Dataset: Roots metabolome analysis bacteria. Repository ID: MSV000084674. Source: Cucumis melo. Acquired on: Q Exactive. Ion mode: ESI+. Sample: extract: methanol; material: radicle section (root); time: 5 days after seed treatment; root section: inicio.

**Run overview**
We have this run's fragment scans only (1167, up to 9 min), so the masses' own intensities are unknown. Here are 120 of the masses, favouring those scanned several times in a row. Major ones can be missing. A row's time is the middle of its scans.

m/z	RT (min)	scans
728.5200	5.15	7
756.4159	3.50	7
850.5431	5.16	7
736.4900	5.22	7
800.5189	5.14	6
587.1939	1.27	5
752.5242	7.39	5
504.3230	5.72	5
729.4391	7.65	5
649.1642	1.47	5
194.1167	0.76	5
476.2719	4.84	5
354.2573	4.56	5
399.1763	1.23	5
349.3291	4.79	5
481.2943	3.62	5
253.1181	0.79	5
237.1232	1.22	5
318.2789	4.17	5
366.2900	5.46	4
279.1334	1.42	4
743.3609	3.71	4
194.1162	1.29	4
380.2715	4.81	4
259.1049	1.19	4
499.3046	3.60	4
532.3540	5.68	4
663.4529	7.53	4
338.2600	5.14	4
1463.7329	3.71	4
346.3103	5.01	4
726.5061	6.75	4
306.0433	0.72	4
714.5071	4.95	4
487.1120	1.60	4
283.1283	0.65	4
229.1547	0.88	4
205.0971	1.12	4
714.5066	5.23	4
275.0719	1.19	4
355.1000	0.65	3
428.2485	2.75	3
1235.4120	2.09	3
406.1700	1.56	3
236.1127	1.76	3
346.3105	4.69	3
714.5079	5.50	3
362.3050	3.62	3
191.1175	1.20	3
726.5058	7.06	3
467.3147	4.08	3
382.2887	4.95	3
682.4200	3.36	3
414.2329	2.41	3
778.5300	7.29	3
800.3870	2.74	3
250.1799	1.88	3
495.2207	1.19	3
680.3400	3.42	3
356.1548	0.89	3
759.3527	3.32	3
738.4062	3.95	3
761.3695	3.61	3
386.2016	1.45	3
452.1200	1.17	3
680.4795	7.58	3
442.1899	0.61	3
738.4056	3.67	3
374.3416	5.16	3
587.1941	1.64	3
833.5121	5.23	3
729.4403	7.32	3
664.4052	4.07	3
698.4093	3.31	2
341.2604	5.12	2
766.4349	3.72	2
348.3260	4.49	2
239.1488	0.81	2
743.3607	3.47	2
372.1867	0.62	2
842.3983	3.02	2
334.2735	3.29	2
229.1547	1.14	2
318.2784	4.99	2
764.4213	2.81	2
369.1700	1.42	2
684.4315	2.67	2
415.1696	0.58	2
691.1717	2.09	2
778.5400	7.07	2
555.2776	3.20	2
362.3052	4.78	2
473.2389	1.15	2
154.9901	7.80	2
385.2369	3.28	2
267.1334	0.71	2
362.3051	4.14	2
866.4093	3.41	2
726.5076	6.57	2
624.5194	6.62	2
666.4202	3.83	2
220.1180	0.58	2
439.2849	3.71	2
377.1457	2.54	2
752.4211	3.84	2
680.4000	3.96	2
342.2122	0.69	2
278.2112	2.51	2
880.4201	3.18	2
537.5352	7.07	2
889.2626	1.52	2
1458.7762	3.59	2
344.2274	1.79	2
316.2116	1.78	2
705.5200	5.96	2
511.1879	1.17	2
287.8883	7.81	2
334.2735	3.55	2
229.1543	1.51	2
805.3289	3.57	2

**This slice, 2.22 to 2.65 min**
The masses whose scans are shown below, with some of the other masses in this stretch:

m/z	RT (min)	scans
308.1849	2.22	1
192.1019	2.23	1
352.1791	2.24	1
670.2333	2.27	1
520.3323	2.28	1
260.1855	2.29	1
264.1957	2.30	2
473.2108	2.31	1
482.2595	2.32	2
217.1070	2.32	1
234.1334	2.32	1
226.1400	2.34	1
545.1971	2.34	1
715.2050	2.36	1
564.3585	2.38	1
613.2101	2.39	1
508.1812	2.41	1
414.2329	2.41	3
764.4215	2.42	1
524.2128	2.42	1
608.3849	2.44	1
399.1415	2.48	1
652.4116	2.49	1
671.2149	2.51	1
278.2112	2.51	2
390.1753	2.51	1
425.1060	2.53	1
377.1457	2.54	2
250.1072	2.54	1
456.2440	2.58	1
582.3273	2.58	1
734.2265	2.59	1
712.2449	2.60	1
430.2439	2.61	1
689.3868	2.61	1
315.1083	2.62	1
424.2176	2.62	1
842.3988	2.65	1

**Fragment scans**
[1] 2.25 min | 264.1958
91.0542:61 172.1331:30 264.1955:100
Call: Likely formula C16H26NO2 ([M]+, ion C16H26NO2+).
Peak formulas, by exact mass:
- 264.1955 = precursor
- 172.1331 = C9H18NO2+
- 91.0542 = C7H7+
Structure candidates, most likely first:
- 0.21 COC(=O)CCCCC[N+](C)(C)Cc1ccccc1 as [M]+ (in silico)
- 0.09 methyl 6-[benzyl(ethyl)amino]hexanoate, CCN(CCCCCC(=O)OC)Cc1ccccc1 as [M+H]+
- 0.70 something else

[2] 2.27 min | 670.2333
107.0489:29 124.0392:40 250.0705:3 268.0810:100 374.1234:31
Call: Tentative composition C30H40NO16+.
Peak formulas, by exact mass:
- 374.1234 = C19H20NO7+
- 268.0810 = C12H14NO6+
- 124.0392 = C6H6NO2+
- 107.0489 = C7H7O+

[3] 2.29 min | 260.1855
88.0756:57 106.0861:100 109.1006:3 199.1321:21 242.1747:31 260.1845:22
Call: Composition C13H26NO4+; not identified further. Class: Fatty Acyls.
Peak formulas, by exact mass:
- 260.1845 = precursor
- 242.1747 = C13H24NO3+
- 199.1321 = C11H19O3+
- 106.0861 = C4H12NO2+
- 88.0756 = C4H10NO+

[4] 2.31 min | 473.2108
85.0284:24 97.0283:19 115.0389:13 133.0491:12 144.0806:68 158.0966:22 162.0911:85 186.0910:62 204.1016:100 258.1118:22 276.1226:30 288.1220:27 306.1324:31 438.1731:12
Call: Likely formula C21H29NO10 ([M+NH4]+, ion C21H33N2O10+).
Peak formulas, by exact mass:
- 306.1324 = C16H20NO5+
- 276.1226 = C15H18NO4+
- 258.1118 = C15H16NO3+
- 204.1016 = C12H14NO2+
- 186.0910 = C12H12NO+
- 162.0911 = C10H12NO+
- 158.0966 = C11H12N+
- 144.0806 = C10H10N+
- 133.0491 = C5H9O4+
- 115.0389 = C5H7O3+
- 97.0283 = C5H5O2+
- 85.0284 = C4H5O2+

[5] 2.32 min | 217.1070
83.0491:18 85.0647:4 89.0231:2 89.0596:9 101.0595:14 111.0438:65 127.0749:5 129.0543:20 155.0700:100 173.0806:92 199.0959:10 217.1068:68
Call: Composition C10H17O5+; not identified further.
Peak formulas, by exact mass:
- 217.1068 = precursor
- 199.0959 = C10H15O4+
- 173.0806 = C8H13O4+
- 155.0700 = C8H11O3+
- 129.0543 = C6H9O3+
- 127.0749 = C7H11O2+
- 111.0438 = C6H7O2+
- 101.0595 = C5H9O2+
- 89.0596 = C4H9O2+
- 83.0491 = C5H7O+

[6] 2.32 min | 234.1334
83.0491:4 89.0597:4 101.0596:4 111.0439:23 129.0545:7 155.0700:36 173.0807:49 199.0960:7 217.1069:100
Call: Composition C10H20NO5+; not identified further.
Peak formulas, by exact mass:
- 217.1069 = C10H17O5+
- 199.0960 = C10H15O4+
- 173.0807 = C8H13O4+
- 155.0700 = C8H11O3+
- 129.0545 = C6H9O3+
- 111.0439 = C6H7O2+
- 101.0596 = C5H9O2+
- 89.0597 = C4H9O2+

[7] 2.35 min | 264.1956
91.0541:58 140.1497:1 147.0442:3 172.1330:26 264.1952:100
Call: Likely formula C16H25NO2 ([M+H]+, ion C16H26NO2+).
Peak formulas, by exact mass:
- 264.1952 = precursor
- 172.1330 = C9H18NO2+
- 91.0541 = C7H7+
Structure candidates for C16H25NO2 [M+H]+, most likely first:
- 0.17 2-[1-benzyl-4-(2-hydroxyethyl)piperidin-4-yl]ethanol, OCCC1(CCO)CCN(Cc2ccccc2)CC1
- 0.03 5-pentyl-4-phenylmethoxyoxolan-3-amine, CCCCCC1OCC(N)C1OCc1ccccc1
- 0.80 something else

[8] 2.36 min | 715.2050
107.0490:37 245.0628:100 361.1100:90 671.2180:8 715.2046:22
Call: Candidate ion formulas, none certain: C29H40NaO19+, score 0.66. If right, neutral C29H40O19, [M+Na]+. If C29H40NaO19+: fragments: 671.2180 C28H40NaO17+, 361.1100 C13H22NaO10+, 245.0628 C8H14NaO7+, 107.0490 C7H7O+.

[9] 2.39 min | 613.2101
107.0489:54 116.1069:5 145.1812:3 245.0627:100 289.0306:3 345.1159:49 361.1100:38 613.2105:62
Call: Tentative composition C26H38NaO15+.
Peak formulas, by exact mass:
- 613.2105 = precursor
- 361.1100 = C13H22NaO10+
- 345.1159 = C13H22NaO9+
- 245.0627 = C8H14NaO7+
- 107.0489 = C7H7O+

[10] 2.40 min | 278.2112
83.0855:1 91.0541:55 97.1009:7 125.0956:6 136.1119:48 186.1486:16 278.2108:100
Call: Composition C17H28NO2+; not identified further.
Peak formulas, by exact mass:
- 278.2108 = precursor
- 186.1486 = C10H20NO2+
- 136.1119 = C9H14N+
- 125.0956 = C8H13O+
- 97.1009 = C7H13+
- 91.0541 = C7H7+

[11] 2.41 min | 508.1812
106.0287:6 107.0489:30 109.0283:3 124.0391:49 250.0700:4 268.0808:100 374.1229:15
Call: Tentative composition C24H30NO11+. Class: Organooxygen compounds.
Peak formulas, by exact mass:
- 374.1229 = C19H20NO7+
- 268.0808 = C12H14NO6+
- 250.0700 = C12H12NO5+
- 124.0391 = C6H6NO2+
- 107.0489 = C7H7O+
- 106.0287 = C6H4NO+

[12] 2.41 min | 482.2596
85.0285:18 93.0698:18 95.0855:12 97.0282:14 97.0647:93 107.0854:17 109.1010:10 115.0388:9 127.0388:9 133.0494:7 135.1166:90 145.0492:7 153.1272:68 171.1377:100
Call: Likely formula C21H36O11 ([M+NH4]+, ion C21H40NO11+).
Peak formulas, by exact mass:
- 171.1377 = C10H19O2+
- 153.1272 = C10H17O+
- 145.0492 = C6H9O4+
- 135.1166 = C10H15+
- 133.0494 = C5H9O4+
- 127.0388 = C6H7O3+
- 115.0388 = C5H7O3+
- 109.1010 = C8H13+
- 107.0854 = C8H11+
- 97.0647 = C6H9O+
- 97.0282 = C5H5O2+
- 95.0855 = C7H11+
- 93.0698 = C7H9+
- 85.0285 = C4H5O2+

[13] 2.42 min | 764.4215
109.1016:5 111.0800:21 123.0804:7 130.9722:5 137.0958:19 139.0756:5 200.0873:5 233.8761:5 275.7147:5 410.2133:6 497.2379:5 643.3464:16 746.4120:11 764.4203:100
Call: Losses from the precursor: H2O to 746.4120. By mass alone: 139.0756 C8H11O2+, 137.0958 C9H13O+, 123.0804 C8H11O+, 109.1016 C8H13+.

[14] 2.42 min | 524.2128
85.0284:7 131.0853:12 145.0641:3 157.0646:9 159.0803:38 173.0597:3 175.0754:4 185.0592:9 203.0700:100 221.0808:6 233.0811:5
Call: Likely formula C25H30O11 ([M+NH4]+, ion C25H34NO11+).
Peak formulas, by exact mass:
- 233.0811 = C13H13O4+
- 221.0808 = C12H13O4+
- 203.0700 = C12H11O3+
- 185.0592 = C12H9O2+
- 159.0803 = C11H11O+
- 157.0646 = C11H9O+
- 131.0853 = C10H11+
- 85.0284 = C4H5O2+

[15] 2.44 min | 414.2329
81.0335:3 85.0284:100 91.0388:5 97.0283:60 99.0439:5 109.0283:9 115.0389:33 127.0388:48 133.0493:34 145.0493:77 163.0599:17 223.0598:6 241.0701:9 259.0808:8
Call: Likely formula C17H32O10 ([M+NH4]+, ion C17H36NO10+). Class: Fatty Acyls.
Peak formulas, by exact mass:
- 223.0598 = C11H11O5+
- 163.0599 = C6H11O5+
- 145.0493 = C6H9O4+
- 133.0493 = C5H9O4+
- 127.0388 = C6H7O3+
- 115.0389 = C5H7O3+
- 109.0283 = C6H5O2+
- 99.0439 = C5H7O2+
- 97.0283 = C5H5O2+
- 91.0388 = C3H7O3+
- 85.0284 = C4H5O2+
Structure candidates for C17H32O10 [M+NH4]+, most likely first:
- 0.42 hexyl 6-O-pentopyranosylhexopyranoside, CCCCCCOC1OC(COC2OCC(O)C(O)C2O)C(O)C(O)C1O
- 0.09 1-Hexanol arabinosylglucoside, CCCCCCOC1OC(COC2OC(CO)C(O)C2O)C(O)C(O)C1O
- 0.49 something else

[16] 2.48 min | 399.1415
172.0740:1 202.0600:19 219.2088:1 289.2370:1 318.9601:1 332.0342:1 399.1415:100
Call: Tentative composition C20H24NaO7+. A better scan would help confirm this.
Peak formulas, by exact mass:
- 399.1415 = precursor
- 202.0600 = C10H11NaO3+•

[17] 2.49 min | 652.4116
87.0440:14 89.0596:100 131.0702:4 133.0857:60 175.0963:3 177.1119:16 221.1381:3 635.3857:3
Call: Level 3: C28H58O15 | [M+NH4]+ | HO-PEG14-OH or isomer | OCCOCCOCCOCCOCCOCCOCCOCCOCCOCCOCCOCCOCCOCCO.
Peak formulas, by exact mass:
- 635.3857 = C28H59O15+
- 221.1381 = C10H21O5+
- 177.1119 = C8H17O4+
- 175.0963 = C8H15O4+
- 133.0857 = C6H13O3+
- 131.0702 = C6H11O3+
- 89.0596 = C4H9O2+
- 87.0440 = C4H7O2+

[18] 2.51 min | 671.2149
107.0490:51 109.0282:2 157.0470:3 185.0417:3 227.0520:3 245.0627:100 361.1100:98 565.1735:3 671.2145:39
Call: Likely formula C28H40O17 ([M+Na]+, ion C28H40NaO17+).
Peak formulas, by exact mass:
- 671.2145 = precursor
- 361.1100 = C13H22NaO10+
- 245.0627 = C8H14NaO7+
- 107.0490 = C7H7O+

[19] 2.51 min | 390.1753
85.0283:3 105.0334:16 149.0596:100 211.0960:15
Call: Likely formula C17H24O9 ([M+NH4]+, ion C17H28NO9+).
Peak formulas, by exact mass:
- 211.0960 = C11H15O4+
- 149.0596 = C9H9O2+
- 105.0334 = C7H5O+
Structure candidates for C17H24O9 [M+NH4]+, most likely first:
- 0.22 O=C(OCCOCCOC1OC(CO)C(O)C(O)C1O)c1ccccc1 (in silico)
- 0.78 something else

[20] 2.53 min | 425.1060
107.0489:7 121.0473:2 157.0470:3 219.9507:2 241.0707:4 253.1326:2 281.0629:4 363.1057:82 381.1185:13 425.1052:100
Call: By mass alone: 107.0489 C7H7O+. Candidate ion formulas, none certain: C16H23N2NaO8P+, score 0.22.

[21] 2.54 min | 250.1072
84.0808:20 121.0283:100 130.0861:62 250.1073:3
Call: Likely formula C13H15NO4 ([M+H]+, ion C13H16NO4+).
Peak formulas, by exact mass:
- 250.1073 = precursor
- 130.0861 = C6H12NO2+
- 121.0283 = C7H5O2+
- 84.0808 = C5H10N+
Structure candidates for C13H15NO4 [M+H]+, most likely first:
- 0.12 1-(4-hydroxybenzoyl)piperidine-2-carboxylic acid, O=C(O)C1CCCCN1C(=O)c1ccc(O)cc1
- 0.05 1-(4-hydroxybenzoyl)-2-methylpyrrolidine-2-carboxylic acid, CC1(C(=O)O)CCCN1C(=O)c1ccc(O)cc1
- 0.83 something else

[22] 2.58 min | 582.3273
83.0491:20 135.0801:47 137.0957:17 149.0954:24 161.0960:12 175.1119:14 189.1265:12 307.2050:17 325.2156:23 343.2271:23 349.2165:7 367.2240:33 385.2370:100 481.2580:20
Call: Likely formula C30H44O10 ([M+NH4]+, ion C30H48NO10+).
Peak formulas, by exact mass:
- 481.2580 = C29H37O6+
- 385.2370 = C24H33O4+
- 343.2271 = C22H31O3+
- 325.2156 = C22H29O2+
- 307.2050 = C22H27O+
- 189.1265 = C13H17O+
- 175.1119 = C12H15O+
- 161.0960 = C11H13O+
- 149.0954 = C10H13O+
- 137.0957 = C9H13O+
- 135.0801 = C9H11O+
- 83.0491 = C5H7O+
Structure candidates for C30H44O10 [M+NH4]+, most likely first:
- 0.22 CC(=O)C1C(O)CC2(C)C3CC=C4C(CC(OC5OC(CO)C(O)C(O)C5O)C(=O)C4(C)C)C3(C)C(=O)CC12C
- 0.78 something else

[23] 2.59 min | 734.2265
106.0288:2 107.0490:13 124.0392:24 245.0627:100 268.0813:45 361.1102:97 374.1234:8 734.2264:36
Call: Candidate ion formulas, none certain: C32H41NNaO17+, score 0.73. If right, neutral C32H41NO17, [M+Na]+. If C32H41NNaO17+: fragment formulas: 374.1234 C19H20NO7+, 361.1102 C13H22NaO10+, 268.0813 C12H14NO6+, 245.0627 C8H14NaO7+, 124.0392 C6H6NO2+, 107.0490 C7H7O+.

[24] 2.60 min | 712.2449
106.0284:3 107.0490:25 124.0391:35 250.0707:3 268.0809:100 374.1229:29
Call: Candidate ion formulas, none certain: C32H42NO17+, score 0.88. If right, neutral C32H38O17, [M+NH4]+. If C32H42NO17+: fragment formulas: 374.1229 C19H20NO7+, 268.0809 C12H14NO6+, 107.0490 C7H7O+.

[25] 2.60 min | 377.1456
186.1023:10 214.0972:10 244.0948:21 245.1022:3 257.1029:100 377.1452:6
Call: Likely Riboflavin, Cc1cc2nc3c(=O)[nH]c(=O)nc-3n(CC(O)C(O)C(O)CO)c2cc1C (C17H20N4O6, [M+H]+). Class: Pteridines and derivatives.
Peak formulas, by exact mass:
- 377.1452 = precursor
- 257.1029 = C13H13N4O2+ (piece *Cn1c2nc(=O)[nH]c(=O)c-2nc2cc(C)c(C)cc21)
- 214.0972 = C12H12N3O+
- 186.1023 = C11H12N3+
Structure candidates for C17H20N4O6 [M+H]+, most likely first:
- 0.80 Riboflavin, Cc1cc2nc3c(=O)[nH]c(=O)nc-3n(CC(O)C(O)C(O)CO)c2cc1C
- 0.20 something else

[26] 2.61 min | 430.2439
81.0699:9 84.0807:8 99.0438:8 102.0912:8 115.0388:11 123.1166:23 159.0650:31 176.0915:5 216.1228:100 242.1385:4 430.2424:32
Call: Likely COC(=O)CCC(=O)OCCN1C(C)(C)CC(OC(=O)CCC(=O)OC)CC1(C)C (C21H35NO8, [M+H]+). Class: Carboxylic acids and derivatives.
Peak formulas, by exact mass:
- 430.2424 = precursor
- 242.1385 = C12H20NO4+
- 216.1228 = C10H18NO4+
- 176.0915 = C7H14NO4+
- 159.0650 = C7H11O4+ (piece *CCOC(=O)CCC(=O)OC)
- 123.1166 = C9H15+
- 115.0388 = C5H7O3+ (piece *C(=O)CCC(=O)OC)
- 102.0912 = C5H12NO+
- 99.0438 = C5H7O2+
- 84.0807 = C5H10N+ tetrahydropyridinium (piperidine type)
- 81.0699 = C6H9+
Structure candidates for C21H35NO8 [M+H]+, most likely first:
- 0.78 COC(=O)CCC(=O)OCCN1C(C)(C)CC(OC(=O)CCC(=O)OC)CC1(C)C
- 0.22 something else

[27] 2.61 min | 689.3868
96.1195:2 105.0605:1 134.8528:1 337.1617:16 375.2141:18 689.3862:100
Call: Tentative composition C36H58NaO11+.
Peak formulas, by exact mass:
- 689.3862 = precursor
- 375.2141 = C20H32NaO5+
- 337.1617 = C16H26NaO6+

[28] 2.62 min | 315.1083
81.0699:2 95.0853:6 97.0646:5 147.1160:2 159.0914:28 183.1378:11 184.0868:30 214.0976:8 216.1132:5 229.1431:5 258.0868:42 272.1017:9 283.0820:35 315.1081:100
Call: Likely formula C15H14N4O4 ([M+H]+, ion C15H15N4O4+). Class: Pteridines and derivatives.
Peak formulas, by exact mass:
- 315.1081 = precursor
- 283.0820 = C14H11N4O3+
- 272.1017 = C14H14N3O3+
- 258.0868 = C13H12N3O3+
- 216.1132 = C12H14N3O+
- 214.0976 = C12H12N3O+
- 184.0868 = C11H10N3+
- 159.0914 = C10H11N2+
- 97.0646 = C6H9O+
- 95.0853 = C7H11+
- 81.0699 = C6H9+

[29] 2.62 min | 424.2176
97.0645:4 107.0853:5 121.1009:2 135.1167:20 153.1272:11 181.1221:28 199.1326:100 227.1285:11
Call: Likely formula C18H30O10 ([M+NH4]+, ion C18H34NO10+). Class: Fatty Acyls.
Peak formulas, by exact mass:
- 227.1285 = C12H19O4+
- 199.1326 = C11H19O3+
- 181.1221 = C11H17O2+
- 153.1272 = C10H17O+
- 135.1167 = C10H15+
- 107.0853 = C8H11+
- 97.0645 = C6H9O+

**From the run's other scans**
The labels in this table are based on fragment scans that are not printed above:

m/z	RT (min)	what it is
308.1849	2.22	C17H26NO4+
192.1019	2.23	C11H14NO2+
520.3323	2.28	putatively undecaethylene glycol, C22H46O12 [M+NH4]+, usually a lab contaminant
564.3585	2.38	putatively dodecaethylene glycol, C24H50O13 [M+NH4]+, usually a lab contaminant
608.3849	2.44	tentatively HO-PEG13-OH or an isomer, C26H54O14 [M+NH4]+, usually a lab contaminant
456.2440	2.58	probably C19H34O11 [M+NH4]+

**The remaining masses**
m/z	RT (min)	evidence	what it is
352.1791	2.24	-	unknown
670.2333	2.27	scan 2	tentatively C30H40NO16+
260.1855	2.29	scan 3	C13H26NO4+
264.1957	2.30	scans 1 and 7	probably C16H26NO2 [M]+
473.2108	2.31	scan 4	probably C21H29NO10 [M+NH4]+
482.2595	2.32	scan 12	probably C21H36O11 [M+NH4]+
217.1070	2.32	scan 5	C10H17O5+
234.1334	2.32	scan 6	C10H20NO5+
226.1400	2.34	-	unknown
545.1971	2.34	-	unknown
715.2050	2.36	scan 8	unknown
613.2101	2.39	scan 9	tentatively C26H38NaO15+
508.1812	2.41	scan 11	tentatively C24H30NO11+
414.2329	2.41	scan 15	probably C17H32O10 [M+NH4]+
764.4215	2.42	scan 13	unknown
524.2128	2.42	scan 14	probably C25H30O11 [M+NH4]+
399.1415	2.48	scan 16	tentatively C20H24NaO7+
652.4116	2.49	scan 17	tentatively HO-PEG14-OH or an isomer, C28H58O15 [M+NH4]+, usually a lab contaminant
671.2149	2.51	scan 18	probably C28H40O17 [M+Na]+
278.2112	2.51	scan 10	C17H28NO2+
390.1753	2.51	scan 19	probably C17H24O9 [M+NH4]+
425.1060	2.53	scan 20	unknown
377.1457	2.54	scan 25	likely Riboflavin, C17H20N4O6 [M+H]+
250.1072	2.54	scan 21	probably C13H15NO4 [M+H]+
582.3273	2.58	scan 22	probably C30H44O10 [M+NH4]+
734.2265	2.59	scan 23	unknown
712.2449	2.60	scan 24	unknown
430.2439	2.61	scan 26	likely COC(=O)CCC(=O)OCCN1C(C)(C)CC(OC(=O)CCC(=O)OC)CC1(C)C, C21H35NO8 [M+H]+, usually a lab contaminant
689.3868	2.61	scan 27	tentatively C36H58NaO11+
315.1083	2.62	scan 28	probably C15H14N4O4 [M+H]+
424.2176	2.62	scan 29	probably C18H30O10 [M+NH4]+
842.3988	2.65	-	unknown